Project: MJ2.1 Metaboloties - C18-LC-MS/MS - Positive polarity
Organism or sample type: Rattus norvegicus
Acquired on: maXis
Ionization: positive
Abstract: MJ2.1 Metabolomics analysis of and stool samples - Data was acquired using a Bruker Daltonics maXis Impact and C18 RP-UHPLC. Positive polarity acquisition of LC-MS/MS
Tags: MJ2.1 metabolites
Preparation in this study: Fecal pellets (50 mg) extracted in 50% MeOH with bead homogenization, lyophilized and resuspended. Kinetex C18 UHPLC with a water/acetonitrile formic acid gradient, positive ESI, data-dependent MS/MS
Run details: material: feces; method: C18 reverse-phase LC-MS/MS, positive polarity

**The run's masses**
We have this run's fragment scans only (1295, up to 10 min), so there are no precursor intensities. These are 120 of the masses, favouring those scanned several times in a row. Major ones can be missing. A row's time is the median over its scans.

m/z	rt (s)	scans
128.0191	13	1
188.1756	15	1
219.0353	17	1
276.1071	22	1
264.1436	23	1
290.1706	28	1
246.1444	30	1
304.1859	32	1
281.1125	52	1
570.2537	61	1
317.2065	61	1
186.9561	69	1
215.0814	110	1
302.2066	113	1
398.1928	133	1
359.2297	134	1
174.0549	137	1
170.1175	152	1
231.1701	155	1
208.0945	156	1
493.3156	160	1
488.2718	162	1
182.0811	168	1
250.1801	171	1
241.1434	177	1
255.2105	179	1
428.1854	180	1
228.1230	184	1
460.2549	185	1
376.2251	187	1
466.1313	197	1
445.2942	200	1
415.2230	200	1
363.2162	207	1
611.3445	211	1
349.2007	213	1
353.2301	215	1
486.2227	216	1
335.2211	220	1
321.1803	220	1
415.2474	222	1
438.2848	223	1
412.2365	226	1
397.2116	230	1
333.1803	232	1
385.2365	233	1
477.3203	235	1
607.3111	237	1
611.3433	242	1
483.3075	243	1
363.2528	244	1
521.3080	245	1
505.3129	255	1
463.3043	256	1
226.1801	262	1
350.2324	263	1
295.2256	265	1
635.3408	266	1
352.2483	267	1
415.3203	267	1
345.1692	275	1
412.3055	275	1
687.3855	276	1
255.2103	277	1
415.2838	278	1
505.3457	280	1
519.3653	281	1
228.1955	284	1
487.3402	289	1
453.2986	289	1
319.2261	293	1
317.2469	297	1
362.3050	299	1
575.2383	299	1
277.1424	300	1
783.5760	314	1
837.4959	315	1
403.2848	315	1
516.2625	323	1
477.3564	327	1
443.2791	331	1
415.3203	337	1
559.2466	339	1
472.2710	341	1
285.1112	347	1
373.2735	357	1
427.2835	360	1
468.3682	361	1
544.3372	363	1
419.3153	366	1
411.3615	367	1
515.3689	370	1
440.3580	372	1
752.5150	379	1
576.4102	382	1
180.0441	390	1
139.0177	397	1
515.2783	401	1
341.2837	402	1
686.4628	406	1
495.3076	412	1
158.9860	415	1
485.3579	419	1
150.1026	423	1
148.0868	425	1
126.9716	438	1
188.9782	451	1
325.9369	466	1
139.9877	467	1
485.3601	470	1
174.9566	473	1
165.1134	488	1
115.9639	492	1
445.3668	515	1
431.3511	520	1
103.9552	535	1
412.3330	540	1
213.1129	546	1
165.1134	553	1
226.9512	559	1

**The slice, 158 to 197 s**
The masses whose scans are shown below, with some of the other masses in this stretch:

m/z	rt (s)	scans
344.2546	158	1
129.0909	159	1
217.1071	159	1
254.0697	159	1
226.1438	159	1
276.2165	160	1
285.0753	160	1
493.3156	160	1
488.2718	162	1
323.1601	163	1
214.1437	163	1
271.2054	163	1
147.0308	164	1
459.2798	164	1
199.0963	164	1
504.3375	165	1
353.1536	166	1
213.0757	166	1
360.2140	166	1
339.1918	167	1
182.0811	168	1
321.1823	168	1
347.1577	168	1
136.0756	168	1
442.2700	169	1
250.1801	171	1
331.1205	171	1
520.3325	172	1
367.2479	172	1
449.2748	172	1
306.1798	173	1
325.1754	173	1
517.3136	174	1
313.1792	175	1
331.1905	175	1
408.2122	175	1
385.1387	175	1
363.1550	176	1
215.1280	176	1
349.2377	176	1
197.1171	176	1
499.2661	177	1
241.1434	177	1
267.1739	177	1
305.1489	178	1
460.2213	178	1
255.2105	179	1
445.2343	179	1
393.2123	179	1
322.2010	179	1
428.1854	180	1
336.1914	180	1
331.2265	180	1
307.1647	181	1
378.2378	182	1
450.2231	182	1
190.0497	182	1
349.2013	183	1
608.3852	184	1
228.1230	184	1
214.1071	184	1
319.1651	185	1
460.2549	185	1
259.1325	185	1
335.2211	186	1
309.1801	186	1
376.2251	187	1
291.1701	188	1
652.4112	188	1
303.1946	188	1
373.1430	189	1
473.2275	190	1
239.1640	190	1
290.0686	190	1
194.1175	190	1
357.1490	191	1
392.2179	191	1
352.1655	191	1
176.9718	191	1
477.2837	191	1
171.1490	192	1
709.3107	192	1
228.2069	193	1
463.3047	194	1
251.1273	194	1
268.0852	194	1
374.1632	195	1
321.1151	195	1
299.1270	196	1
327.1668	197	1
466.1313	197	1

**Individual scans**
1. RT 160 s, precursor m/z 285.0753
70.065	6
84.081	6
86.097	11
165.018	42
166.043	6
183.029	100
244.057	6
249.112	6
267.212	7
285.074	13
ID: Fragments with one fitting formula: 86.097 C5H12N+, 84.081 C5H10N+, 70.065 C4H8N+.

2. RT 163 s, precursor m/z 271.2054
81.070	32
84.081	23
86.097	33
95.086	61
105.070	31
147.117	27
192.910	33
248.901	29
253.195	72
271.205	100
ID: Precursor loses H2O to 253.195. Fragments with one fitting formula: 147.117 C11H15+, 105.070 C8H9+, 95.086 C7H11+, 81.070 C6H9+.

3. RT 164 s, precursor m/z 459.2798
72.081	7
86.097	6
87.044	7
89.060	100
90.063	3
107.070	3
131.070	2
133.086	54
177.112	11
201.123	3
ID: decaethylene glycol, OCCOCCOCCOCCOCCOCCOCCOCCOCCOCCO; C20H42O11, [M+H]+. No standard was run. Confidence 0.91. Class: Organooxygen compounds.
Annotated peaks: 177.112 = C8H17O4+ | 133.086 = C6H13O3+ | 89.060 = C4H9O2+ | 87.044 = C4H7O2+
Ranked candidates for C20H42O11 [M+H]+: decaethylene glycol, OCCOCCOCCOCCOCCOCCOCCOCCOCCOCCO: 91% | none of these: 9%

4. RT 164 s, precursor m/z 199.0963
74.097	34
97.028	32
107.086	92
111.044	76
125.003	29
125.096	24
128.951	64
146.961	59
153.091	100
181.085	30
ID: The ion is C10H15O4+. Confidence 1.00.
Annotated peaks: 181.085 = C10H13O3+ | 153.091 = C9H13O2+ | 125.096 = C8H13O+ | 111.044 = C6H7O2+ | 107.086 = C8H11+ | 97.028 = C5H5O2+

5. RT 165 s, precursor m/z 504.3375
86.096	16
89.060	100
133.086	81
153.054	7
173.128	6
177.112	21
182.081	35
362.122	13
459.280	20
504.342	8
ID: The ion is C22H50NO11+. Confidence 0.97. Class: Organooxygen compounds.
Annotated peaks: 504.342 = C22H50NO11+ precursor | 459.280 = C20H43O11+ | 182.081 = C9H12NO3+ | 177.112 = C8H17O4+ | 153.054 = C8H9O3+ | 133.086 = C6H13O3+ | 89.060 = C4H9O2+

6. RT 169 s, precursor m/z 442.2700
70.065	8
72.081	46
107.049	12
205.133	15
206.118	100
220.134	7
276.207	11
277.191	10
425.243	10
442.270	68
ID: C25H36N3O4+; most likely C25H35N3O4 as [M+H]+. No structure assigned. Confidence 0.96. Class: Phenols.
Annotated peaks: 442.270 = C25H36N3O4+ precursor | 425.243 = C25H33N2O4+ | 277.191 = C16H25N2O2+ | 276.207 = C16H26N3O+ | 220.134 = C13H18NO2+ | 206.118 = C12H16NO2+ | 205.133 = C12H17N2O+ | 107.049 = C7H7O+ | 72.081 = C4H10N+ | 70.065 = C4H8N+
Ranked candidates for C25H35N3O4 [M+H]+: NCCCCN(CCCNC(=O)CCc1ccc(O)cc1)C(=O)CCc1ccc(O)cc1 (in silico): 17% | O=C(CCc1ccc(O)cc1)NCCCCNCCCNC(=O)CCc1ccc(O)cc1 (in silico): 3% | none of these: 80%

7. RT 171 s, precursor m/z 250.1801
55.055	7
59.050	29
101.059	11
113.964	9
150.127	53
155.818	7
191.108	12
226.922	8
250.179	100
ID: The ion is C15H24NO2+. Confidence 1.00.
Annotated peaks: 250.179 = C15H24NO2+ precursor | 150.127 = C10H16N+ | 101.059 = C5H9O2+ | 59.050 = C3H7O+ | 55.055 = C4H7+

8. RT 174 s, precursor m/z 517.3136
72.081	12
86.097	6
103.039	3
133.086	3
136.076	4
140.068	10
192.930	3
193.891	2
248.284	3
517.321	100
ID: Fragments with one fitting formula: 136.076 C8H10NO+, 133.086 C6H13O3+, 103.039 C4H7O3+, 86.097 C5H12N+, 72.081 C4H10N+. Commonly read as 136.076 (tyrosine immonium), 133.086 (polyethylene glycol unit), 86.097 (leucine or isoleucine immonium), though other structures fit.

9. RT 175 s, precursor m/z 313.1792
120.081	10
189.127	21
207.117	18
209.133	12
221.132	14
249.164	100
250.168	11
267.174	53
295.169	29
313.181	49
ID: Formula only (level 4): ion C20H25O3+; adduct uncertain.
Annotated peaks: 313.181 = C20H25O3+ precursor | 295.169 = C20H23O2+ | 267.174 = C19H23O+ | 249.164 = C19H21+ | 221.132 = C17H17+ | 209.133 = C16H17+ | 207.117 = C16H15+ | 189.127 = C13H17O+

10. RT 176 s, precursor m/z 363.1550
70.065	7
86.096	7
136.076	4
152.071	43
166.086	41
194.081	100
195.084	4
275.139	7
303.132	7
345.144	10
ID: Ion formula probably C18H23N2O6+. Confidence 0.50.
Annotated peaks: 345.144 = C18H21N2O5+ | 275.139 = C15H19N2O3+ | 194.081 = C10H12NO3+ | 166.086 = C9H12NO2+ | 152.071 = C8H10NO2+ | 136.076 = C8H10NO+ | 86.096 = C5H12N+ | 70.065 = C4H8N+

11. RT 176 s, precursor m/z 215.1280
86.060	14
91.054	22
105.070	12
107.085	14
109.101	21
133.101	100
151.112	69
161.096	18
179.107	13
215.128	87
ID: A weak lead: FA 11:2;O2, C11H18O4, [M+H]+. Confidence 0.63.
Annotated peaks: 215.128 = C11H19O4+ precursor | 179.107 = C11H15O2+ | 161.096 = C11H13O+ | 151.112 = C10H15O+ | 133.101 = C10H13+ | 109.101 = C8H13+ | 107.085 = C8H11+ | 105.070 = C8H9+ | 91.054 = C7H7+

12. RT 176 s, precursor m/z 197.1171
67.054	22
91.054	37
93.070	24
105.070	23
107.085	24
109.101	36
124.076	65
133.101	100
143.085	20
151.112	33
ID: Elutes with scan 11, and the two masses fit one molecule, C11H18O4, as [M+H]+ there and [M+H-H2O]+ here. So this ion is probably C11H17O3+.
Annotated peaks: 151.112 = C10H15O+ | 143.085 = C11H11+ | 133.101 = C10H13+ | 109.101 = C8H13+ | 107.085 = C8H11+ | 105.070 = C8H9+ | 93.070 = C7H9+ | 91.054 = C7H7+ | 67.054 = C5H7+
Ranked candidates for C11H16O3 [M+H]+: Loliolide, CC1(C)CC(O)CC2(C)OC(=O)C=C12: 26% | 1-oxacyclododec-9-ene-2,12-dione, O=C1CC=CCCCCCCC(=O)O1: 4% | none of these: 70%

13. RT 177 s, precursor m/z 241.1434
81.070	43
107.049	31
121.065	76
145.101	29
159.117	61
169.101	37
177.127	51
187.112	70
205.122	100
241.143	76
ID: C13H21O4+; most likely C13H20O4 as [M+H]+. No structure assigned. Confidence 0.79.
Annotated peaks: 241.143 = C13H21O4+ precursor | 205.122 = C13H17O2+ | 187.112 = C13H15O+ | 177.127 = C12H17O+ | 169.101 = C13H13+ | 159.117 = C12H15+ | 145.101 = C11H13+ | 121.065 = C8H9O+ | 107.049 = C7H7O+ | 81.070 = C6H9+

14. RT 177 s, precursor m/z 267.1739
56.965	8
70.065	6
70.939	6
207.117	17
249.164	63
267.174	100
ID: The ion is C19H23O+. Confidence 0.92.
Annotated peaks: 267.174 = C19H23O+ precursor | 249.164 = C19H21+ | 207.117 = C16H15+

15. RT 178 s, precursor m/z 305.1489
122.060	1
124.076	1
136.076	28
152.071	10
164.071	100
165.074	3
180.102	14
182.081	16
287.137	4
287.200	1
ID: The ion is C16H21N2O4+. Confidence 1.00. Class: Pyridines and derivatives.
Annotated peaks: 182.081 = C9H12NO3+ | 180.102 = C10H14NO2+ | 164.071 = C9H10NO2+ | 152.071 = C8H10NO2+ | 136.076 = C8H10NO+

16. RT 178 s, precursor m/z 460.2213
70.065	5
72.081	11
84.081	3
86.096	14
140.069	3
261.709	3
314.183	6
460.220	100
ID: Fragments with one fitting formula: 86.096 C5H12N+, 84.081 C5H10N+, 72.081 C4H10N+, 70.065 C4H8N+. Commonly read as 86.096 (leucine or isoleucine immonium), 84.081 (lysine or pipecolate immonium), 70.065 (proline immonium), though other structures fit.

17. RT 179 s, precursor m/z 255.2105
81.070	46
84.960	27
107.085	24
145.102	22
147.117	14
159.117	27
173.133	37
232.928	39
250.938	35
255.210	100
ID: The ion is C19H27+. Confidence 1.00.
Annotated peaks: 255.210 = C19H27+ precursor | 173.133 = C13H17+ | 159.117 = C12H15+ | 147.117 = C11H15+ | 145.102 = C11H13+ | 107.085 = C8H11+ | 81.070 = C6H9+
Ranked candidates for C19H30O2 [M+H-2H2O]+: CC12C=CCC1C1C(O)CC3CC(O)CCC3(C)C1CC2: 7% | CC12C=CC3C(CCC4CC(O)CCC43C)C1CCC2O: 5% | Cetadiol, CC12CCC3C(CC=C4CC(O)CCC43C)C1CC(O)C2: 3% | none of these: 85%

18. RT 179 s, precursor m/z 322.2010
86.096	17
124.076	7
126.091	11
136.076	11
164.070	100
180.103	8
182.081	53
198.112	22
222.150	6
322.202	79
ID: The ion is C18H28NO4+. Confidence 1.00.
Annotated peaks: 322.202 = C18H28NO4+ precursor | 222.150 = C13H20NO2+ | 198.112 = C10H16NO3+ | 182.081 = C9H12NO3+ | 180.103 = C10H14NO2+ | 164.070 = C9H10NO2+ | 136.076 = C8H10NO+ | 126.091 = C7H12NO+ | 124.076 = C7H10NO+ | 86.096 = C5H12N+

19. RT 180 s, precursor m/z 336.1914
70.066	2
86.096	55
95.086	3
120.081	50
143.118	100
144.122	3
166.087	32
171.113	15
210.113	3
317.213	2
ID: C17H26N3O4+; most likely C17H25N3O4 as [M+H]+. No structure assigned. Confidence 0.99.
Annotated peaks: 171.113 = C8H15N2O2+ | 166.087 = C9H12NO2+ | 143.118 = C7H15N2O+ | 120.081 = C8H10N+ | 86.096 = C5H12N+
Ranked candidates for C17H25N3O4 [M+H]+: Gly-Leu-Phe, CC(C)CC(NC(=O)CN)C(=O)NC(Cc1ccccc1)C(=O)O: 20% | Leu-Gly-Phe, CC(C)CC(N)C(=O)NCC(=O)NC(Cc1ccccc1)C(=O)O: 5% | Val-Ala-Phe, CC(NC(=O)C(N)C(C)C)C(=O)NC(Cc1ccccc1)C(=O)O: 4% | none of these: 71%

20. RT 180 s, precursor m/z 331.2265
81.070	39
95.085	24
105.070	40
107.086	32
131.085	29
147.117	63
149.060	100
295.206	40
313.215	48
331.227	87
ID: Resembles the [M+H]+ spectrum of 9-acetyl-17-hydroxy-10,14-dimethyl-20-oxahexacyclo[11.9.0.0<2,10>.0<4,9>.0<14, 19>.0<19,21>]docosane (CC(=O)C12CCCCC1CC1C3CC4OC45CC(O)CCC5(C)C3CCC12C, m/z 387.2894); the precursor differs by -C4H8. 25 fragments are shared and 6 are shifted. That gives C21H30O3 ([M+H]+). The formula is firmer than the structure.
Annotated peaks: 331.227 = C21H31O3+ precursor | 313.215 = C21H29O2+ | 295.206 = C21H27O+ | 147.117 = C11H15+ | 131.085 = C10H11+ | 107.086 = C8H11+ | 105.070 = C8H9+ | 95.085 = C7H11+ | 81.070 = C6H9+

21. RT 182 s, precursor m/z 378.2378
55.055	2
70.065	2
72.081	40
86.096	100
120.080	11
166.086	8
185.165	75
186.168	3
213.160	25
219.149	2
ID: C20H32N3O4+; most likely C20H31N3O4 as [M+H]+. No structure assigned. Confidence 1.00. Class: Polypeptides.
Annotated peaks: 213.160 = C11H21N2O2+ | 185.165 = C10H21N2O+ | 166.086 = C9H12NO2+ | 120.080 = C8H10N+ | 86.096 = C5H12N+ | 72.081 = C4H10N+
Ranked candidates for C20H31N3O4 [M+H]+: Ile-Val-Phe, CCC(C)C(N)C(=O)NC(C(=O)NC(Cc1ccccc1)C(=O)O)C(C)C: 44% | Leu-Val-Phe, CC(C)CC(N)C(=O)NC(C(=O)NC(Cc1ccccc1)C(=O)O)C(C)C: 4% | Val-Ile-Phe, CCC(C)C(NC(=O)C(N)C(C)C)C(=O)NC(Cc1ccccc1)C(=O)O: 3% | none of these: 49%

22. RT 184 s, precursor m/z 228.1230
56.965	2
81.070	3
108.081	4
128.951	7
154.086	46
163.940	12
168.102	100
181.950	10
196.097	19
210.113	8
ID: The ion is C11H18NO4+. Confidence 1.00.
Annotated peaks: 210.113 = C11H16NO3+ | 196.097 = C10H14NO3+ | 168.102 = C9H14NO2+ | 154.086 = C8H12NO2+ | 108.081 = C7H10N+

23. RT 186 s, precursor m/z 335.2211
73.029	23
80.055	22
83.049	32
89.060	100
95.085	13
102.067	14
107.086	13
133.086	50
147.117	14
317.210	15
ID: The ion is C20H31O4+. Confidence 1.00.
Annotated peaks: 317.210 = C20H29O3+ | 147.117 = C11H15+ | 107.086 = C8H11+ | 95.085 = C7H11+ | 83.049 = C5H7O+ | 73.029 = C3H5O2+

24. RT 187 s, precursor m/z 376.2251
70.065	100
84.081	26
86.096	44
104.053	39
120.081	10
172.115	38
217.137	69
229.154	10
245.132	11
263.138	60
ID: C20H30N3O4+; most likely C20H29N3O4 as [M+H]+. No structure assigned. Confidence 0.73.
Annotated peaks: 263.138 = C14H19N2O3+ | 245.132 = C19H17+ | 229.154 = C11H21N2O3+ | 120.081 = C8H10N+ | 86.096 = C5H12N+ | 84.081 = C5H10N+ | 70.065 = C4H8N+

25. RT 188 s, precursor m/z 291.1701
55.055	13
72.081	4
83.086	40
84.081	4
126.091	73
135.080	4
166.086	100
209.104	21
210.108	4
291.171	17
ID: Ion formula probably C16H23N2O3+. Confidence 0.68.
Annotated peaks: 291.171 = C16H23N2O3+ precursor | 209.104 = C11H15NO3+• | 166.086 = C9H12NO2+ | 126.091 = C7H12NO+ | 84.081 = C5H10N+ | 83.086 = C6H11+ | 55.055 = C4H7+

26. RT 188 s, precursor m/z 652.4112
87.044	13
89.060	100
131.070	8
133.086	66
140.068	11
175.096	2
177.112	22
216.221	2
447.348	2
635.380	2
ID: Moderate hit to HO-PEG14-OH, O(CCOCCOCCOCCOCCO)CCOCCOCCOCCOCCOCCOCCOCCOCCO; C28H58O15 as [M+NH4]+. The formula is firmer than the structure.
Annotated peaks: 177.112 = C8H17O4+ | 175.096 = C8H15O4+ | 133.086 = C6H13O3+ | 131.070 = C6H11O3+ | 89.060 = C4H9O2+ | 87.044 = C4H7O2+

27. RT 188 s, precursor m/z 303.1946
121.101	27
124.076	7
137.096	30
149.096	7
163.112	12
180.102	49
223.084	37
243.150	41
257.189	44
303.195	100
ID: The ion is C19H27O3+. Confidence 0.99.
Annotated peaks: 303.195 = C19H27O3+ precursor | 257.189 = C18H25O+ | 163.112 = C11H15O+ | 149.096 = C10H13O+ | 137.096 = C9H13O+ | 121.101 = C9H13+
Ranked candidates for C19H26O3 [M+H]+: CC12CCCC3(OC1=O)C2CCC12CC(=O)C(CCC13C)C2: 10% | CC1(C(=O)O)CCCC2(C)C3=CCC4CC3(CCC12)CC4=O: 10% | Allethrin, C=CCC1=C(C)C(OC(=O)C2C(C=C(C)C)C2(C)C)CC1=O: 7% | CC12CCCC3(COC1=O)C1CCC4CC1(CCC23)CC4=O: 4% | none of these: 69%

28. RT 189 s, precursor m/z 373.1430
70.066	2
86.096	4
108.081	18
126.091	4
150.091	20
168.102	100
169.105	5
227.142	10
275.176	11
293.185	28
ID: Precursor loses SO3 to 293.185. Fragments with one fitting formula: 150.091 C9H12NO+, 108.081 C7H10N+.

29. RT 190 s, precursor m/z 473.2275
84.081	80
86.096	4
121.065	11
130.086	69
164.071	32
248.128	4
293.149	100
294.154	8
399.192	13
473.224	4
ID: Tentative formulas, best first: C25H33N2O7+, score 0.75. Under C25H33N2O7+: fragment formulas: 399.192 C22H27N2O5+, 293.149 C15H21N2O4+, 164.071 C9H10NO2+, 130.086 C6H12NO2+, 121.065 C8H9O+, 84.081 C5H10N+.

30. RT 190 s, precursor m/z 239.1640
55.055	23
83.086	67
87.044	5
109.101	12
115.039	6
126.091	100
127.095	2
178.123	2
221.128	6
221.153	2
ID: Ion formula probably C14H23O3+. Confidence 0.83.
Annotated peaks: 115.039 = C5H7O3+ | 109.101 = C8H13+ | 87.044 = C4H7O2+ | 83.086 = C6H11+ | 55.055 = C4H7+
Ranked candidates for C14H22O3 [M+H]+: cyclohexanecarbonyl cyclohexanecarboxylate, O=C(OC(=O)C1CCCCC1)C1CCCCC1: 11% | none of these: 89%

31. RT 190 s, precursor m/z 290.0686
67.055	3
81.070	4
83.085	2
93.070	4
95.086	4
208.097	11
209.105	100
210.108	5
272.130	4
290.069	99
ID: Tentative formulas, best first: C11H16NO6S+, score 0.72. If right, neutral C11H15NO6S, [M+H]+.

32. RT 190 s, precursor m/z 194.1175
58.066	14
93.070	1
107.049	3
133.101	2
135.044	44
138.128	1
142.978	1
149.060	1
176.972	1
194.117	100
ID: Tentatively (4-carboxyphenyl)methyl-trimethylazanium, C[N+](C)(C)Cc1ccc(C(=O)O)cc1 (C11H16NO2, [M]+). Confidence 0.56.
Annotated peaks: 194.117 = C11H16NO2+ precursor | 135.044 = C8H7O2+ | 107.049 = C7H7O+ | 58.066 = C3H8N+
Ranked candidates for C11H16NO2 [M]+: (4-carboxyphenyl)methyl-trimethylazanium, C[N+](C)(C)Cc1ccc(C(=O)O)cc1: 56% | (3-carboxyphenyl)methyl-trimethylazanium, C[N+](C)(C)Cc1cccc(C(=O)O)c1: 6% | none of these: 38%

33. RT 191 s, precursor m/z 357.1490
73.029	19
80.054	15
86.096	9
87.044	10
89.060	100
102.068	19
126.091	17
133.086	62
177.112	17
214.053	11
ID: Fragments with one fitting formula: 133.086 C6H13O3+, 126.091 C7H12NO+, 89.060 C4H9O2+, 87.044 C4H7O2+, 86.096 C5H12N+, 73.029 C3H5O2+. Commonly read as 133.086 (polyethylene glycol unit), 89.060 (polyethylene glycol unit), though other structures fit.

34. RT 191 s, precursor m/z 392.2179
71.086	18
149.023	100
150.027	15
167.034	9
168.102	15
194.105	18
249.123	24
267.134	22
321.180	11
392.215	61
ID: Fragments with one fitting formula: 71.086 C5H11+. Tentative formulas, best first: C20H30N3O5+, score 0.46.

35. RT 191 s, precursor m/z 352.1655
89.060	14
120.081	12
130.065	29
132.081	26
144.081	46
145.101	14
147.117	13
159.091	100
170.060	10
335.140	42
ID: C20H21N3O3, [M+H]+: Trp-Phe or an isomer (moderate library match). O=C(NC(Cc1ccccc1)C(=O)O)C(N)Cc1c[nH]c2ccccc12. (Organic acids and derivatives / Carboxylic acids and derivatives).
Annotated peaks: 335.140 = C20H19N2O3+ | 170.060 = C11H8NO+ | 159.091 = C10H11N2+ | 144.081 = C10H10N+ | 132.081 = C9H10N+ | 130.065 = C9H8N+ | 120.081 = C8H10N+

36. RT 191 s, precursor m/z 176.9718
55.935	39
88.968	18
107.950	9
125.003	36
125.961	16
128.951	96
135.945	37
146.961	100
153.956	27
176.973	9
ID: Likely inorganic or metal-containing ion. Confidence 0.80.

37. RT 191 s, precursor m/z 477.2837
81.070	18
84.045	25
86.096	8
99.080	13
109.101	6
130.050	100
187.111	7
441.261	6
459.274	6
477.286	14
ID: Fragments with one fitting formula: 130.050 C5H8NO3+, 109.101 C8H13+, 99.080 C6H11O+, 86.096 C5H12N+, 84.045 C4H6NO+, 81.070 C6H9+. Commonly read as 84.045 (glutamate or glutamine fragment), though other structures fit.

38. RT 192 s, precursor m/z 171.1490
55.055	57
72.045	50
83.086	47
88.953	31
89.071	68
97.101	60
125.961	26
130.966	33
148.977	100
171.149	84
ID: C9H19N2O+; most likely C9H18N2O as [M+H]+. No structure assigned. Confidence 0.88.
Annotated peaks: 171.149 = C9H19N2O+ precursor | 97.101 = C7H13+ | 89.071 = C3H9N2O+ | 83.086 = C6H11+ | 72.045 = C3H6NO+ | 55.055 = C4H7+
Ranked candidates for C9H18N2O [M+H]+: 3-Cyclohexyl-1,1-dimethylurea, CN(C)C(=O)NC1CCCCC1: 21% | none of these: 79%

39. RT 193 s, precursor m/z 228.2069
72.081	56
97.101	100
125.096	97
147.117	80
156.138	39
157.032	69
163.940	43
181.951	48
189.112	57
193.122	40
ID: Ion formula probably C12H26N3O+. This spectrum alone may not be enough to confirm it.

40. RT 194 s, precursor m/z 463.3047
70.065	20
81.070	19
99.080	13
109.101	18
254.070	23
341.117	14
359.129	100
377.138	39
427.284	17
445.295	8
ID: Precursor loses 2 H2O to 427.284. Fragments with one fitting formula: 109.101 C8H13+, 99.080 C6H11O+, 81.070 C6H9+, 70.065 C4H8N+. Commonly read as 70.065 (proline immonium), though other structures fit.

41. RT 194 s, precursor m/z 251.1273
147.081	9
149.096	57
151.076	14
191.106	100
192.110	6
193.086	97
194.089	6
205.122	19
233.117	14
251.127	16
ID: C14H19O4+; most likely C14H18O4 as [M+H]+. No structure assigned. Confidence 0.95.
Annotated peaks: 251.127 = C14H19O4+ precursor | 233.117 = C14H17O3+ | 205.122 = C13H17O2+ | 193.086 = C11H13O3+ | 191.106 = C12H15O2+ | 151.076 = C9H11O2+ | 149.096 = C10H13O+ | 147.081 = C10H11O+

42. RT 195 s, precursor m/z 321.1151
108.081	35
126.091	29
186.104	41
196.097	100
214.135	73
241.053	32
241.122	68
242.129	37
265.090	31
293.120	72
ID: Precursor loses CO to 293.120. Fragments with one fitting formula: 126.091 C7H12NO+, 108.081 C7H10N+.

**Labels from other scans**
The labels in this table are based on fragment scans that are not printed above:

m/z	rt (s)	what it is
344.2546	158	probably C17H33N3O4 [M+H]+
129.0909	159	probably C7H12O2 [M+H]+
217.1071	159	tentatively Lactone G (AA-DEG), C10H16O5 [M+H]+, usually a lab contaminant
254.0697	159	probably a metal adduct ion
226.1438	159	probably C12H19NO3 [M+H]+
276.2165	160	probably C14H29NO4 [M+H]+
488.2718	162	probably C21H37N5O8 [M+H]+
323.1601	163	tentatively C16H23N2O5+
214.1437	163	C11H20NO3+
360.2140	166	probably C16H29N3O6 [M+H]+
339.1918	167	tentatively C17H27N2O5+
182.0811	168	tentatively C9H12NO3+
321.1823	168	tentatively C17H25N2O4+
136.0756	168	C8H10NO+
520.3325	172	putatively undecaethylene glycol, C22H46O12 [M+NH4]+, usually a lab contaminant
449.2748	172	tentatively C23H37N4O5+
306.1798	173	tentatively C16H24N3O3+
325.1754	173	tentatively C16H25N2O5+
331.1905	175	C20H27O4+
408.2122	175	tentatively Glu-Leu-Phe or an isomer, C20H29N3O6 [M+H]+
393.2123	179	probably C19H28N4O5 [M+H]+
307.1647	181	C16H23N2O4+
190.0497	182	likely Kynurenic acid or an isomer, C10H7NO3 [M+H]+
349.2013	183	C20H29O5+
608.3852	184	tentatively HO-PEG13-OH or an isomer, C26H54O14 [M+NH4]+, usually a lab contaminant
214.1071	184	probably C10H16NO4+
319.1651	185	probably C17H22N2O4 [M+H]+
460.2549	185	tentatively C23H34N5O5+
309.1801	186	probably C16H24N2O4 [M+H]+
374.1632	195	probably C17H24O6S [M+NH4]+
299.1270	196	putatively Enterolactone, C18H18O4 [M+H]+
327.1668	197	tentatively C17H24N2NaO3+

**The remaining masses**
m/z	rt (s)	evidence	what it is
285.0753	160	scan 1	not assigned
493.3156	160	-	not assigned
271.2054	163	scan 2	not assigned
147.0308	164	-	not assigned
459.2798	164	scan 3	decaethylene glycol, C20H42O11 [M+H]+, usually a lab contaminant
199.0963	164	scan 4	C10H15O4+
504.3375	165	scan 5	C22H50NO11+
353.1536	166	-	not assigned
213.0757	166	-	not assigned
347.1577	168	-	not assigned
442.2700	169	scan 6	probably C25H35N3O4 [M+H]+
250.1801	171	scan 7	C15H24NO2+
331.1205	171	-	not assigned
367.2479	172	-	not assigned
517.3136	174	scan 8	not assigned
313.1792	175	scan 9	C20H25O3+
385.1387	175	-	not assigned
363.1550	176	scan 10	tentatively C18H23N2O6+
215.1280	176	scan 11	tentatively FA 11:2;O2, C11H18O4 [M+H]+
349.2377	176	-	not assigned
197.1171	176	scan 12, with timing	probably [M+H-H2O]+ of the molecule that gives 215.1280 (tentatively FA 11:2;O2)
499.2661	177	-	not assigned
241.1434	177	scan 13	probably C13H20O4 [M+H]+
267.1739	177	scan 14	C19H23O+
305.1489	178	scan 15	C16H21N2O4+
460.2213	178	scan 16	not assigned
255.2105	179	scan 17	C19H27+
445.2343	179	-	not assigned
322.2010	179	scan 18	C18H28NO4+
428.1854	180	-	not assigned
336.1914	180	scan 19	probably C17H25N3O4 [M+H]+
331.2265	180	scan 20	probably C21H30O3 [M+H]+
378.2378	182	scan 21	probably C20H31N3O4 [M+H]+
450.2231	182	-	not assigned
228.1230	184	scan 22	C11H18NO4+
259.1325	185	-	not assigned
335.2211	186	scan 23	C20H31O4+
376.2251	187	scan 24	probably C20H29N3O4 [M+H]+
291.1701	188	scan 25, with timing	probably [M+H-H2O]+ of the molecule that gives 309.1801 (C16H24N2O4)
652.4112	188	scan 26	tentatively HO-PEG14-OH or an isomer, C28H58O15 [M+NH4]+, usually a lab contaminant
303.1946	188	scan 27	C19H27O3+
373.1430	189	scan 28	not assigned
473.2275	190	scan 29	not assigned
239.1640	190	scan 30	tentatively C14H23O3+
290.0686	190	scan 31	not assigned
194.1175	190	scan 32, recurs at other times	tentatively (4-carboxyphenyl)methyl-trimethylazanium, C11H16NO2 [M]+, usually a lab contaminant (perhaps background, or a peak's tail)
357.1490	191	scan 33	not assigned
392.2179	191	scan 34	not assigned
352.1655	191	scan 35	tentatively Trp-Phe or an isomer, C20H21N3O3 [M+H]+
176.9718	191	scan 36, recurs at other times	probably an inorganic or metal-containing ion (perhaps background, or a peak's tail)
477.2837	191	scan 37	not assigned
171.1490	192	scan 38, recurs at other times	probably C9H18N2O [M+H]+ (perhaps background, or a peak's tail)
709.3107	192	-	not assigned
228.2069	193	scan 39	tentatively C12H26N3O+
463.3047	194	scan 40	not assigned
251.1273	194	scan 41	probably C14H18O4 [M+H]+
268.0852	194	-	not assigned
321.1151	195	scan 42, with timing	probably [M+H-2H2O]+ of the molecule that gives 374.1632 (C17H24O6S)
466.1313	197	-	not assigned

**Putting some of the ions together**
- At 176 s, 2 masses probably come from one molecule, tentatively FA 11:2;O2 (C11H18O4): 215.1280 [M+H]+ and 197.1171 [M+H-H2O]+.
- At 186 s, 2 masses probably come from one molecule, C16H24N2O4: 309.1801 [M+H]+ and 291.1701 [M+H-H2O]+.
- At 195 s, 2 masses probably come from one molecule, C17H24O6S: 374.1632 [M+NH4]+ and 321.1151 [M+H-2H2O]+.